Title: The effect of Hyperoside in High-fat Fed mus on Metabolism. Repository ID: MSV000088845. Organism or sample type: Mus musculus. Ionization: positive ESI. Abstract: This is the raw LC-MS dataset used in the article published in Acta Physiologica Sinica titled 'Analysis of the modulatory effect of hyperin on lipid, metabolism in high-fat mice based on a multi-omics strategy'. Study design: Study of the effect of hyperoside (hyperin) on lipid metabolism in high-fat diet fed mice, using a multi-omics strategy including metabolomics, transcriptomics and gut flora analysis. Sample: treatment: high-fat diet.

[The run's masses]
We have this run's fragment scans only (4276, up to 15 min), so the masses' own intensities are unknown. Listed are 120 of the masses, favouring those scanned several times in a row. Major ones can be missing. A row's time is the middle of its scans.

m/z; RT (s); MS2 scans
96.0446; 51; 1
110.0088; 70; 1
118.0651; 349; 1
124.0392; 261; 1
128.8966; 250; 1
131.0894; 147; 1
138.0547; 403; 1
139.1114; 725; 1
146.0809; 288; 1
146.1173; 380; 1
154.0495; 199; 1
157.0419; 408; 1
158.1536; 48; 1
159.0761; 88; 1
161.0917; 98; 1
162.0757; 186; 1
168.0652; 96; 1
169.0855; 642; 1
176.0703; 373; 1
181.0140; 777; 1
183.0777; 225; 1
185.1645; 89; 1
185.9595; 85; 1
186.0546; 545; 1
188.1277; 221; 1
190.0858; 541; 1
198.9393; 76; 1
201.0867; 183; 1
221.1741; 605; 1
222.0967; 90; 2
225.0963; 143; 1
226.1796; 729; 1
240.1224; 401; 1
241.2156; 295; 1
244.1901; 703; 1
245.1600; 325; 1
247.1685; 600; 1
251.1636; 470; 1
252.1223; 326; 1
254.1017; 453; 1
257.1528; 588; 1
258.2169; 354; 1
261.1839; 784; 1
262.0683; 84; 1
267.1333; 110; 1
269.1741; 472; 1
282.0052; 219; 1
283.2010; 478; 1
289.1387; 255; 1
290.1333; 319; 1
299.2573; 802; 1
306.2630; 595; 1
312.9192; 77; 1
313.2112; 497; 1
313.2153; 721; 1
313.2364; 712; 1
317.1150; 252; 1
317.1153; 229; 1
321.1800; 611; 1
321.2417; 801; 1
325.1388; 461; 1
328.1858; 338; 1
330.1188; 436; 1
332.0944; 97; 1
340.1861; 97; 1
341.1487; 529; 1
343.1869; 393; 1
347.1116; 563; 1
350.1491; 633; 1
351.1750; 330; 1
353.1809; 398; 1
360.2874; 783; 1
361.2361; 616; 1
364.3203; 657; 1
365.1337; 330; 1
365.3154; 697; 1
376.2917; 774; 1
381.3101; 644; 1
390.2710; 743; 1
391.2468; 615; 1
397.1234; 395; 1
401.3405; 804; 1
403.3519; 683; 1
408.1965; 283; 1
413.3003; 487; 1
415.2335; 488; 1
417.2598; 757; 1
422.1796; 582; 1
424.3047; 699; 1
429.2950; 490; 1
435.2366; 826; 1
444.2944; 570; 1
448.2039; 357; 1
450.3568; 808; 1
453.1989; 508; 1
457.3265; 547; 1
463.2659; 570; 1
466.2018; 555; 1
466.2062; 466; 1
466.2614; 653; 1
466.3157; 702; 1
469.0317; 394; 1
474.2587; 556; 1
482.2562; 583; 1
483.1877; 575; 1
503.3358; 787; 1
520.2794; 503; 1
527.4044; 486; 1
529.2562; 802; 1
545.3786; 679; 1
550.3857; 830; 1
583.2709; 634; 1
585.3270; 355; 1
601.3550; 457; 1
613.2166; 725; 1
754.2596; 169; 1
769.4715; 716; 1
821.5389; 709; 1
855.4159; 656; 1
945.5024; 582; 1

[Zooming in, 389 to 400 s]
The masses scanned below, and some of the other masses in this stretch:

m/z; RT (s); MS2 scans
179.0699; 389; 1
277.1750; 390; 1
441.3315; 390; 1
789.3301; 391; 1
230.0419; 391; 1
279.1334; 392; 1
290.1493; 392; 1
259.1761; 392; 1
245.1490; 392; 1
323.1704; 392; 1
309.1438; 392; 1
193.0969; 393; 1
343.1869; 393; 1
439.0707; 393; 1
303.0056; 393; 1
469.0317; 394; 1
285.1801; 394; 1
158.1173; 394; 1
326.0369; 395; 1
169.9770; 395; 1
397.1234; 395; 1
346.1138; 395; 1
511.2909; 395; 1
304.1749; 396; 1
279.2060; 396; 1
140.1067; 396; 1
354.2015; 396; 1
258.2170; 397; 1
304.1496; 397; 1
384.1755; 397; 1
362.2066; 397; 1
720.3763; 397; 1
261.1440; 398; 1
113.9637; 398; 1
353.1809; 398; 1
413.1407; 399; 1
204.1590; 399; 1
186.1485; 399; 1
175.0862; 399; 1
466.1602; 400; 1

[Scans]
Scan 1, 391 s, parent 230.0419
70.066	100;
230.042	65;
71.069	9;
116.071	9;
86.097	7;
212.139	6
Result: Fragments with one fitting formula: 116.071 C5H10NO2+. No confident formula. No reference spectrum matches.

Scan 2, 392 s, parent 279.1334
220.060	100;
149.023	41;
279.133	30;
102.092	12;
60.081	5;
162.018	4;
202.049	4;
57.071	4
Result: Best ion formula, uncertain: C14H19N2O4+.
Peaks: m/z 57.071 C4H9+; m/z 60.081 C3H10N+; m/z 102.092 C5H12NO+; m/z 149.023 C8H5O3+; m/z 202.049 C11H8NO3+; m/z 220.060 C11H10NO4+ (C3H9N lost); m/z 279.133 C14H19N2O4+ precursor
Possible structures for C14H19N2O4 [M]+ (probability): C[N+](C)(C)CC(O)CC(=O)Oc1ccccc1N=C=O (in silico) (6%); C[N+](C)(C)CC(O)CC(=O)Oc1cccc(N=C=O)c1 (in silico) (4%); none of these (90%)

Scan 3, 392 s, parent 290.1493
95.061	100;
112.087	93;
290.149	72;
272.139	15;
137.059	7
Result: C15H20N3O3+; most likely C15H19N3O3 as [M+H]+. No structure assigned. Likely class: Phenols.
Peaks: m/z 95.061 C5H7N2+; m/z 112.087 C5H10N3+; m/z 137.059 C8H9O2+; m/z 272.139 C15H18N3O2+ (H2O lost); m/z 290.149 C15H20N3O3+ precursor
Possible structures for C15H19N3O3 [M+H]+ (probability): COc1cc(CCC(=O)NCCc2c[nH]cn2)ccc1O (in silico) (14%); none of these (86%)

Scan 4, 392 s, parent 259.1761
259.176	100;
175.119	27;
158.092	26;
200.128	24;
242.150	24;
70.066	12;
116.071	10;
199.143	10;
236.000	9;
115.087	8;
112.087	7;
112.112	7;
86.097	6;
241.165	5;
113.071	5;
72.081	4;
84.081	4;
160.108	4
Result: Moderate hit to Arg-C5:0, CCCCC(=O)NC(CCCNC(=N)N)C(=O)O; C11H22N4O3 as [M+H]+. The formula is firmer than the structure.
Peaks: m/z 70.066 C4H8N+; m/z 72.081 C4H10N+; m/z 86.097 C5H12N+; m/z 112.087 C5H10N3+; m/z 113.071 C5H9N2O+; m/z 115.087 C5H11N2O+; m/z 116.071 C5H10NO2+; m/z 158.092 C6H12N3O2+; m/z 175.119 C6H15N4O2+ (C5H8O lost); m/z 199.143 C10H19N2O2+ (CH4N2O lost); m/z 200.128 C10H18NO3+ (CH5N3 lost); m/z 241.165 C11H21N4O2+ (H2O lost); m/z 242.150 C11H20N3O3+ (NH3 lost); m/z 259.176 C11H23N4O3+ precursor

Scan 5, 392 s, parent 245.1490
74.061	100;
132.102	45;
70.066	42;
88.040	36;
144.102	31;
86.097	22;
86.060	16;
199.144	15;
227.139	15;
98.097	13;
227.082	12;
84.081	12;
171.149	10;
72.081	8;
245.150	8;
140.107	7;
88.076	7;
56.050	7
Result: C11H21N2O4+; most likely C11H20N2O4 as [M+H]+. No structure assigned. Likely class: Carboxylic acids and derivatives.
Peaks: m/z 56.050 C3H6N+; m/z 70.066 C4H8N+; m/z 72.081 C4H10N+; m/z 74.061 C3H8NO+; m/z 84.081 C5H10N+; m/z 86.060 C4H8NO+; m/z 86.097 C5H12N+; m/z 88.040 C3H6NO2+; m/z 88.076 C4H10NO+; m/z 98.097 C6H12N+; m/z 132.102 C6H14NO2+; m/z 140.107 C8H14NO+; m/z 144.102 C7H14NO2+; m/z 171.149 C9H19N2O+ (C2H2O3 lost); m/z 199.144 C10H19N2O2+ (CH2O2 lost); m/z 227.139 C11H19N2O3+ (H2O lost); m/z 245.150 C11H21N2O4+ precursor

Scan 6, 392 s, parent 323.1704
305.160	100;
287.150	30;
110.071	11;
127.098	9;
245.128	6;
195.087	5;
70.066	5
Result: Composition C15H23N4O4+; not identified further.
Peaks: m/z 70.066 C4H8N+; m/z 110.071 C5H8N3+; m/z 127.098 C5H11N4+; m/z 195.087 C8H11N4O2+; m/z 245.128 C14H17N2O2+ (CH6N2O2 lost); m/z 287.150 C15H19N4O2+ (2 H2O lost); m/z 305.160 C15H21N4O3+ (H2O lost)

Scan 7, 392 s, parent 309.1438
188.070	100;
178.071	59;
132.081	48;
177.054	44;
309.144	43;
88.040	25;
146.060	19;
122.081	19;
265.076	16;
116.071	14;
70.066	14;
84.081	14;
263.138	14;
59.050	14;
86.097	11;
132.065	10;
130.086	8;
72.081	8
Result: [M+H]+ of C15H20N2O5; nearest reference O=C(O)C(Cc1c[nH]c2ccccc12)NCC(O)C(O)CO, or a close isomer.
Peaks: m/z 88.040 C3H6NO2+; m/z 122.081 C4H12NO3+; m/z 132.065 C5H10NO3+; m/z 132.081 C9H10N+; m/z 146.060 C9H8NO+; m/z 178.071 C6H12NO5+; m/z 188.070 C11H10NO2+; m/z 263.138 C14H19N2O3+ (CH2O2 lost); m/z 309.144 C15H21N2O5+ precursor

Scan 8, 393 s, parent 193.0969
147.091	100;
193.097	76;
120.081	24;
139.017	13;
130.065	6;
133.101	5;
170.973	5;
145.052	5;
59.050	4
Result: Composition C10H13N2O2+; not identified further.
Peaks: m/z 59.050 C3H7O+; m/z 120.081 C8H10N+ (C2H3NO2 lost); m/z 130.065 C9H8N+ (CH5NO2 lost); m/z 147.091 C9H11N2+ (CH2O2 lost); m/z 193.097 C10H13N2O2+ precursor
Possible structures for C10H12N2O2 [M+H]+ (probability): 2-(aminomethylideneamino)-3-phenylpropanoic acid, NC=NC(Cc1ccccc1)C(=O)O (11%); none of these (89%)

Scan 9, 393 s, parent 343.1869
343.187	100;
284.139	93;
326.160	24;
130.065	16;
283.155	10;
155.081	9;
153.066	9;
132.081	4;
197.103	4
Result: C17H23N6O2+; most likely C17H22N6O2 as [M+H]+. No structure assigned.
Peaks: m/z 130.065 C9H8N+; m/z 132.081 C9H10N+; m/z 153.066 C7H9N2O2+; m/z 155.081 C7H11N2O2+; m/z 197.103 C8H13N4O2+; m/z 283.155 C16H19N4O+ (CH4N2O lost); m/z 284.139 C16H18N3O2+ (CH5N3 lost); m/z 326.160 C17H20N5O2+ (NH3 lost); m/z 343.187 C17H23N6O2+ precursor
Possible structures for C17H22N6O2 [M+H]+ (probability): NC(N)=NCCCC1NC(=O)C(Cc2c[nH]c3ccccc23)NC1=O (18%); none of these (82%)

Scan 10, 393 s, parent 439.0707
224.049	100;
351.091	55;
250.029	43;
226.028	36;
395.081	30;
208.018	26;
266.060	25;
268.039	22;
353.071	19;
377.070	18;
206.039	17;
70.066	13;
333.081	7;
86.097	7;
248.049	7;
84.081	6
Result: Neutral losses: C3H2O3 to 353.071. Fragments with one fitting formula: 86.097 C5H12N+, 84.081 C5H10N+, 70.066 C4H8N+. No confident formula. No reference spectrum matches.

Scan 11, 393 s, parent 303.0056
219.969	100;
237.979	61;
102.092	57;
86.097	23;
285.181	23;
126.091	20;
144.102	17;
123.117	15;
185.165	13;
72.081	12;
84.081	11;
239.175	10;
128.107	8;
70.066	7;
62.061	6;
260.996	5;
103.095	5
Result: Fragments with one fitting formula: 102.092 C5H12NO+, 86.097 C5H12N+, 84.081 C5H10N+, 72.081 C4H10N+, 70.066 C4H8N+. No confident formula. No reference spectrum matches.

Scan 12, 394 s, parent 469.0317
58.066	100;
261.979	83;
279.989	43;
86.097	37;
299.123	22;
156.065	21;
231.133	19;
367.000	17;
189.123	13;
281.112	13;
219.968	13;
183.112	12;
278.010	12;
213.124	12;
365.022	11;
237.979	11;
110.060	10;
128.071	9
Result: Fragments with one fitting formula: 156.065 C7H10NO3+, 128.071 C6H10NO2+, 110.060 C6H8NO+, 86.097 C5H12N+. No confident formula. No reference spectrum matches.

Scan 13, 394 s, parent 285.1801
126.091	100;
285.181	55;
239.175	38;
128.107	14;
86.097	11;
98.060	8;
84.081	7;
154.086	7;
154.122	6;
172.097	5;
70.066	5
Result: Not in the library, but it fragments like Pro-ile (CCC(C)C(NC(=O)C1CCCN1)C(=O)O) offset by +56.0262 = +C3H4O. Formula C14H24N2O4, [M+H]+. The scaffold is a hypothesis.
Peaks: m/z 70.066 C4H8N+; m/z 84.081 C5H10N+; m/z 86.097 C5H12N+; m/z 126.091 C7H12NO+; m/z 128.107 C7H14NO+; m/z 172.097 C8H14NO3+; m/z 239.175 C13H23N2O2+ (CH2O2 lost); m/z 285.181 C14H25N2O4+ precursor

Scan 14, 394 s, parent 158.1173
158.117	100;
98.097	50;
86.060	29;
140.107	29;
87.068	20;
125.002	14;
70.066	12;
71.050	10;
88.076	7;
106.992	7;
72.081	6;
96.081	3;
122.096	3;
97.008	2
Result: C8H16NO2+; most likely C8H15NO2 as [M+H]+. No structure assigned.
Peaks: m/z 70.066 C4H8N+ (C4H8O2 lost); m/z 71.050 C4H7O+ (C4H9NO lost); m/z 72.081 C4H10N+ (C4H6O2 lost); m/z 86.060 C4H8NO+ (C4H8O lost); m/z 88.076 C4H10NO+ (C4H6O lost); m/z 96.081 C6H10N+ (C2H6O2 lost); m/z 98.097 C6H12N+ (C2H4O2 lost); m/z 122.096 C8H12N+ (2 H2O lost); m/z 140.107 C8H14NO+ (H2O lost); m/z 158.117 C8H16NO2+ precursor

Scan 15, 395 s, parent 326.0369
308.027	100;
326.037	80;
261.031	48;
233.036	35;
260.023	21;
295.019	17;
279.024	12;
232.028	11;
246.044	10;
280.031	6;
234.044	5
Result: [M+H]+ of C11H11N5O3S2, probably Urothion, CSc1c(C(O)CO)sc2nc3nc(N)[nH]c(=O)c3nc12. Likely class: Pteridines and derivatives.
Peaks: m/z 232.028 C9H6N5OS+ (C2H6O2S lost); m/z 233.036 C9H7N5OS+•; m/z 234.044 C9H8N5OS+ (C2H4O2S lost); m/z 246.044 C10H8N5OS+ (CH4O2S lost); m/z 260.023 C10H6N5O2S+; m/z 261.031 C10H7N5O2S+•; m/z 279.024 C10H9N5OS2+•; m/z 280.031 C10H10N5OS2+ (CH2O2 lost); m/z 295.019 C10H9N5O2S2+•; m/z 308.027 C11H10N5O2S2+ (H2O lost); m/z 326.037 C11H12N5O3S2+ precursor
Possible structures for C11H11N5O3S2 [M+H]+ (probability): Urothion, CSc1c(C(O)CO)sc2nc3nc(N)[nH]c(=O)c3nc12 (77%); none of these (23%)

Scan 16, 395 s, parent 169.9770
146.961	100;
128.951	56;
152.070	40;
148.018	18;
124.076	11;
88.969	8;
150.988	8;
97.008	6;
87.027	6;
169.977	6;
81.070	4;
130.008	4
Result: Likely iron adduct ion: FeC4H6N2O2+.

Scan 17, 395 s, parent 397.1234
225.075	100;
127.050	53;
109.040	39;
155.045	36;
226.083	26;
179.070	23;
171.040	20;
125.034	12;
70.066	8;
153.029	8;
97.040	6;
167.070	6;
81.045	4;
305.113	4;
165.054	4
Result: Formula candidates: C17H21N2O9+ 0.83. Top candidate: [M+H]+ of C17H20N2O9. If C17H21N2O9+: assigned product ions: 305.113 C15H17N2O5+, 225.075 C11H13O5+, 179.070 C10H11O3+, 171.040 C6H7N2O4+, 167.070 C9H11O3+, 165.054 C9H9O3+, 155.045 C6H7N2O3+, 153.029 C6H5N2O3+, 127.050 C5H7N2O2+, 125.034 C5H5N2O2+, 109.040 C5H5N2O+, 97.040 C4H5N2O+, 81.045 C4H5N2+, 70.066 C4H8N+. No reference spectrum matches.

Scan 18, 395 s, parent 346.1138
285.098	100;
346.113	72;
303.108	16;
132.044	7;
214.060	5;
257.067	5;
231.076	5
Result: Neutral losses: HNCO to 303.108. No confident formula. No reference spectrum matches.

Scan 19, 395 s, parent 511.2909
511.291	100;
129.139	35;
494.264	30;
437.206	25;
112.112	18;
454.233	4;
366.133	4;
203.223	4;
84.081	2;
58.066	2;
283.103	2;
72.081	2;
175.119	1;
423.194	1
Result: Neutral losses: NH3 to 494.264. Formula candidates: C28H39N4O5+ 0.52. If C28H39N4O5+: assigned ions: 494.264 C28H36N3O5+, 454.233 C25H32N3O5+, 437.206 C25H29N2O5+, 283.103 C11H15N4O5+, 203.223 C10H27N4+, 175.119 C6H15N4O2+, 129.139 C7H17N2+, 112.112 C7H14N+, 84.081 C5H10N+, 72.081 C4H10N+, 58.066 C3H8N+. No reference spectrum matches.

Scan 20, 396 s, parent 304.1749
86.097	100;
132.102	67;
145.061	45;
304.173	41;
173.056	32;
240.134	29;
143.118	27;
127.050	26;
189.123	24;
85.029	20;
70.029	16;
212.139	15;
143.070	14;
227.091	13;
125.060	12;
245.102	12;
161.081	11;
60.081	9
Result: Best ion formula, uncertain: C14H26NO6+. The call may need more than this one scan.
Peaks: m/z 60.081 C3H10N+; m/z 70.029 C3H4NO+; m/z 85.029 C4H5O2+; m/z 86.097 C5H12N+; m/z 125.060 C7H9O2+; m/z 132.102 C6H14NO2+; m/z 143.070 C7H11O3+; m/z 161.081 C7H13O4+; m/z 227.091 C11H15O5+; m/z 245.102 C11H17O6+ (C3H9N lost); m/z 304.173 C14H26NO6+ precursor

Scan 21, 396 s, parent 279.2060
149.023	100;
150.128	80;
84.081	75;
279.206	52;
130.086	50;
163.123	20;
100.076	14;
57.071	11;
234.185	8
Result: Best ion formula, uncertain: C16H27N2O2+. Likely class: Carboxylic acids and derivatives.
Peaks: m/z 57.071 C4H9+; m/z 84.081 C5H10N+; m/z 100.076 C5H10NO+; m/z 130.086 C6H12NO2+; m/z 150.128 C10H16N+; m/z 163.123 C10H15N2+; m/z 234.185 C15H24NO+ (CH3NO lost); m/z 279.206 C16H27N2O2+ precursor

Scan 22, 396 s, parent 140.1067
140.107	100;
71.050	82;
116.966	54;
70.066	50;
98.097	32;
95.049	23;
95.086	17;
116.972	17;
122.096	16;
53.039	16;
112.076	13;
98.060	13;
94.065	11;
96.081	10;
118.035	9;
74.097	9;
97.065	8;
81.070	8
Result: Comes out with scan 14, and the two masses fit one molecule, C8H15NO2, as [M+H]+ there and [M+H-H2O]+ here. That would make the ion C8H14NO+.
Peaks: m/z 53.039 C4H5+ (C4H9NO lost); m/z 70.066 C4H8N+ (C4H6O lost); m/z 71.050 C4H7O+ (C4H7N lost); m/z 74.097 C4H12N+ (C4H2O lost); m/z 81.070 C6H9+ (C2H5NO lost); m/z 94.065 C6H8N+ (C2H6O lost); m/z 95.049 C6H7O+ (C2H7N lost); m/z 95.086 C7H11+ (CH3NO lost); m/z 96.081 C6H10N+ (C2H4O lost); m/z 97.065 C6H9O+ (C2H5N lost); m/z 98.060 C5H8NO+ (C3H6 lost); m/z 98.097 C6H12N+ (C2H2O lost); m/z 112.076 C6H10NO+ (C2H4 lost); m/z 122.096 C8H12N+ (H2O lost); m/z 140.107 C8H14NO+ precursor

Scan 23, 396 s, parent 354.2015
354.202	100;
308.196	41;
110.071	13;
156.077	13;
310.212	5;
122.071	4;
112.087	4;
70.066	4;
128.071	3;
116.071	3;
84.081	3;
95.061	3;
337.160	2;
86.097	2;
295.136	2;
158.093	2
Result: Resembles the [M+H]+ spectrum of a known compound (CCCCCCCCC(=O)NC(Cc1c[nH]cn1)C(=O)O, m/z 296.1969); the precursor differs by +C2H2O2. Formula C17H27N3O5, [M+H]+. The link is tentative.
Peaks: m/z 70.066 C4H8N+; m/z 84.081 C5H10N+; m/z 86.097 C5H12N+; m/z 95.061 C5H7N2+; m/z 110.071 C5H8N3+; m/z 112.087 C5H10N3+; m/z 116.071 C5H10NO2+; m/z 128.071 C6H10NO2+; m/z 156.077 C6H10N3O2+; m/z 308.196 C16H26N3O3+ (CH2O2 lost); m/z 310.212 C16H28N3O3+ (CO2 lost); m/z 354.202 C17H28N3O5+ precursor

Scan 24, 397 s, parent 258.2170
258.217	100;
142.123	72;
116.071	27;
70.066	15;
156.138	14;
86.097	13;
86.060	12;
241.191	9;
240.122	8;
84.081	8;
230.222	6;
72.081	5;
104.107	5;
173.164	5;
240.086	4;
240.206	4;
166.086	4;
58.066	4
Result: C13H28N3O2+; most likely C13H27N3O2 as [M+H]+. No structure assigned.
Peaks: m/z 58.066 C3H8N+; m/z 70.066 C4H8N+; m/z 72.081 C4H10N+; m/z 84.081 C5H10N+; m/z 86.060 C4H8NO+; m/z 86.097 C5H12N+; m/z 104.107 C5H14NO+; m/z 116.071 C5H10NO2+; m/z 142.123 C8H16NO+; m/z 156.138 C9H18NO+; m/z 173.164 C9H21N2O+ (C4H7NO lost); m/z 230.222 C12H28N3O+ (CO lost); m/z 240.206 C13H26N3O+ (H2O lost); m/z 241.191 C13H25N2O2+ (NH3 lost); m/z 258.217 C13H28N3O2+ precursor

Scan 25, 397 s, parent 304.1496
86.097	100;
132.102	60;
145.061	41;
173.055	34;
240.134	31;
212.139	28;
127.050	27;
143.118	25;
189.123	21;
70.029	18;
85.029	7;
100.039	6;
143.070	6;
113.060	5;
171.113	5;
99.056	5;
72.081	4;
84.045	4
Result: C12H22N3O6+; most likely C12H21N3O6 as [M+H]+. No structure assigned. Likely class: Polypeptides.
Peaks: m/z 70.029 C3H4NO+; m/z 72.081 C4H10N+; m/z 84.045 C4H6NO+; m/z 85.029 C4H5O2+; m/z 86.097 C5H12N+; m/z 99.056 C4H7N2O+; m/z 100.039 C4H6NO2+; m/z 113.060 C6H9O2+; m/z 127.050 C5H7N2O2+; m/z 132.102 C6H14NO2+; m/z 143.070 C7H11O3+; m/z 143.118 C7H15N2O+; m/z 145.061 C5H9N2O3+; m/z 171.113 C8H15N2O2+; m/z 173.055 C6H9N2O4+; m/z 189.123 C8H17N2O3+; m/z 212.139 C10H18N3O2+ (C2H4O4 lost); m/z 240.134 C11H18N3O3+ (CH2O2 + H2O lost)
Possible structures for C12H21N3O6 [M+H]+ (probability): Asp-Gly-Leu, CC(C)CC(NC(=O)CNC(=O)C(N)CC(=O)O)C(=O)O (16%); Asp-Gly-Ile, CCC(C)C(NC(=O)CNC(=O)C(N)CC(=O)O)C(=O)O (9%); none of these (75%)

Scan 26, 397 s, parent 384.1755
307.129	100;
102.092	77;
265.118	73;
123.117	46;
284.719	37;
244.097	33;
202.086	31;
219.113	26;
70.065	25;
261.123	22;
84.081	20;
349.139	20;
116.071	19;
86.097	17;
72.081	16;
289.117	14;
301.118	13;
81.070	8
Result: Best ion formula, uncertain: C17H26N3O7+.
Peaks: m/z 70.065 C4H8N+; m/z 72.081 C4H10N+; m/z 81.070 C6H9+; m/z 84.081 C5H10N+; m/z 86.097 C5H12N+; m/z 102.092 C5H12NO+; m/z 116.071 C5H10NO2+; m/z 123.117 C9H15+; m/z 202.086 C12H12NO2+; m/z 219.113 C12H15N2O2+; m/z 244.097 C14H14NO3+; m/z 261.123 C14H17N2O3+; m/z 265.118 C13H17N2O4+; m/z 301.118 C16H17N2O4+; m/z 307.129 C15H19N2O5+ (C2H7NO2 lost); m/z 349.139 C17H21N2O6+ (H2O + NH3 lost)

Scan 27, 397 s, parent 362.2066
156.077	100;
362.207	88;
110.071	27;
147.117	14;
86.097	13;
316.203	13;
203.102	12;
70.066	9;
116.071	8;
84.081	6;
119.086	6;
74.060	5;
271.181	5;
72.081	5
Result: Best ion formula, uncertain: C19H28N3O4+.
Peaks: m/z 70.066 C4H8N+; m/z 72.081 C4H10N+; m/z 74.060 C3H8NO+; m/z 84.081 C5H10N+; m/z 86.097 C5H12N+; m/z 110.071 C5H8N3+; m/z 116.071 C5H10NO2+; m/z 119.086 C9H11+; m/z 147.117 C11H15+; m/z 156.077 C6H10N3O2+; m/z 203.102 C8H15N2O4+; m/z 271.181 C17H23N2O+ (C2H5NO3 lost); m/z 316.203 C18H26N3O2+ (CH2O2 lost); m/z 362.207 C19H28N3O4+ precursor

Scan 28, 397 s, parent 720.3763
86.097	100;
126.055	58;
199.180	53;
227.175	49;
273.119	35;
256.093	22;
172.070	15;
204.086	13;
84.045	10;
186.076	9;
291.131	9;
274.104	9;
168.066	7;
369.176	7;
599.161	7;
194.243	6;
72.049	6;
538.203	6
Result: C30H54N7O13+; most likely C30H53N7O13 as [M+H]+. No structure assigned. Likely class: Polypeptides.
Peaks: m/z 84.045 C4H6NO+; m/z 86.097 C5H12N+; m/z 126.055 C6H8NO2+; m/z 168.066 C8H10NO3+; m/z 186.076 C8H12NO4+; m/z 199.180 C11H23N2O+; m/z 204.086 C8H14NO5+; m/z 227.175 C12H23N2O2+; m/z 274.104 C10H16N3O6+

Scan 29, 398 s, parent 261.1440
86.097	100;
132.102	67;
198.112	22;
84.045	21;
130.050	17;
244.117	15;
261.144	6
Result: gamma-Glutamylleucine, C11H20N2O5, [M+H]+, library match (level 2). SMILES CC(C)CC(NC(=O)CCC(N)C(=O)O)C(=O)O Stereochemistry is not determined. Compound class: Carboxylic acids and derivatives.
Peaks: m/z 84.045 C4H6NO+; m/z 86.097 C5H12N+; m/z 130.050 C5H8NO3+; m/z 132.102 C6H14NO2+; m/z 198.112 C10H16NO3+ (CH5NO2 lost); m/z 244.117 C11H18NO5+ (NH3 lost); m/z 261.144 C11H21N2O5+ precursor

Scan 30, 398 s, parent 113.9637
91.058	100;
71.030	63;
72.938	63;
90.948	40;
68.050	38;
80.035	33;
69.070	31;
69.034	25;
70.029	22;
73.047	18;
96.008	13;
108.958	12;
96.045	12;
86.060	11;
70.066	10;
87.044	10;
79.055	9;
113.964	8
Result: No confident formula. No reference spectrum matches.

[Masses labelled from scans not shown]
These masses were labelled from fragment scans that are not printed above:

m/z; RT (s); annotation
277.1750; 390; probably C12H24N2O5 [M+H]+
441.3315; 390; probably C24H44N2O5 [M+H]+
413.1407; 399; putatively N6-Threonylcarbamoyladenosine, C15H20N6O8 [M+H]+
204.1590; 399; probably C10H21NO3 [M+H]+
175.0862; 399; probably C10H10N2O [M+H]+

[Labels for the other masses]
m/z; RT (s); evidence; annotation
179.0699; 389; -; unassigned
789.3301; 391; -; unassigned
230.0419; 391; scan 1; unassigned
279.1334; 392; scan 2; tentatively C14H19N2O4+
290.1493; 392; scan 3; probably C15H19N3O3 [M+H]+
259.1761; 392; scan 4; tentatively Arg-C5:0 or an isomer, C11H22N4O3 [M+H]+
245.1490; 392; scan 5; probably C11H20N2O4 [M+H]+
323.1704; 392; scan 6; C15H23N4O4+
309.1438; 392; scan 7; tentatively O=C(O)C(Cc1c[nH]c2ccccc12)NCC(O)C(O)CO or an isomer, C15H20N2O5 [M+H]+
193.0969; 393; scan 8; C10H13N2O2+
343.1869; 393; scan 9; probably C17H22N6O2 [M+H]+
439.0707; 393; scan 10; unassigned
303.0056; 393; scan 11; unassigned
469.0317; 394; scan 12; unassigned
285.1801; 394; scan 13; probably C14H24N2O4 [M+H]+
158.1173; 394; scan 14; probably C8H15NO2 [M+H]+
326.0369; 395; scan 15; likely Urothion, C11H11N5O3S2 [M+H]+
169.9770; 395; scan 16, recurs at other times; probably an iron adduct ion (perhaps background, or a peak's tail)
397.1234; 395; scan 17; unassigned
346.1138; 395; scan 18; unassigned
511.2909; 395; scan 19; unassigned
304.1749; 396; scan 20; tentatively C14H26NO6+
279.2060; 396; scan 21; tentatively C16H27N2O2+
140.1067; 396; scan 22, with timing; probably [M+H-H2O]+ of the molecule that gives 158.1173 (C8H15NO2)
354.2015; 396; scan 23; probably C17H27N3O5 [M+H]+
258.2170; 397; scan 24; probably C13H27N3O2 [M+H]+
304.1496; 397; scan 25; probably C12H21N3O6 [M+H]+
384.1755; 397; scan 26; tentatively C17H26N3O7+
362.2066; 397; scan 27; tentatively C19H28N3O4+
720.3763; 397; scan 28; probably C30H53N7O13 [M+H]+
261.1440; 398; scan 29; putatively gamma-Glutamylleucine or an isomer, C11H20N2O5 [M+H]+
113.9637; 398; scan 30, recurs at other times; unassigned (perhaps background, or a peak's tail)
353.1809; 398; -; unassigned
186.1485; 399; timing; probably [M+H-H2O]+ of the molecule that gives 204.1590 (C10H21NO3)
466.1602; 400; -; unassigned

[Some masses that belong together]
- At 394 s, 2 masses probably come from one molecule, C8H15NO2: 158.1173 [M+H]+ and 140.1067 [M+H-H2O]+.
- At 399 s, 2 masses probably come from one molecule, C10H21NO3: 204.1590 [M+H]+ and 186.1485 [M+H-H2O]+.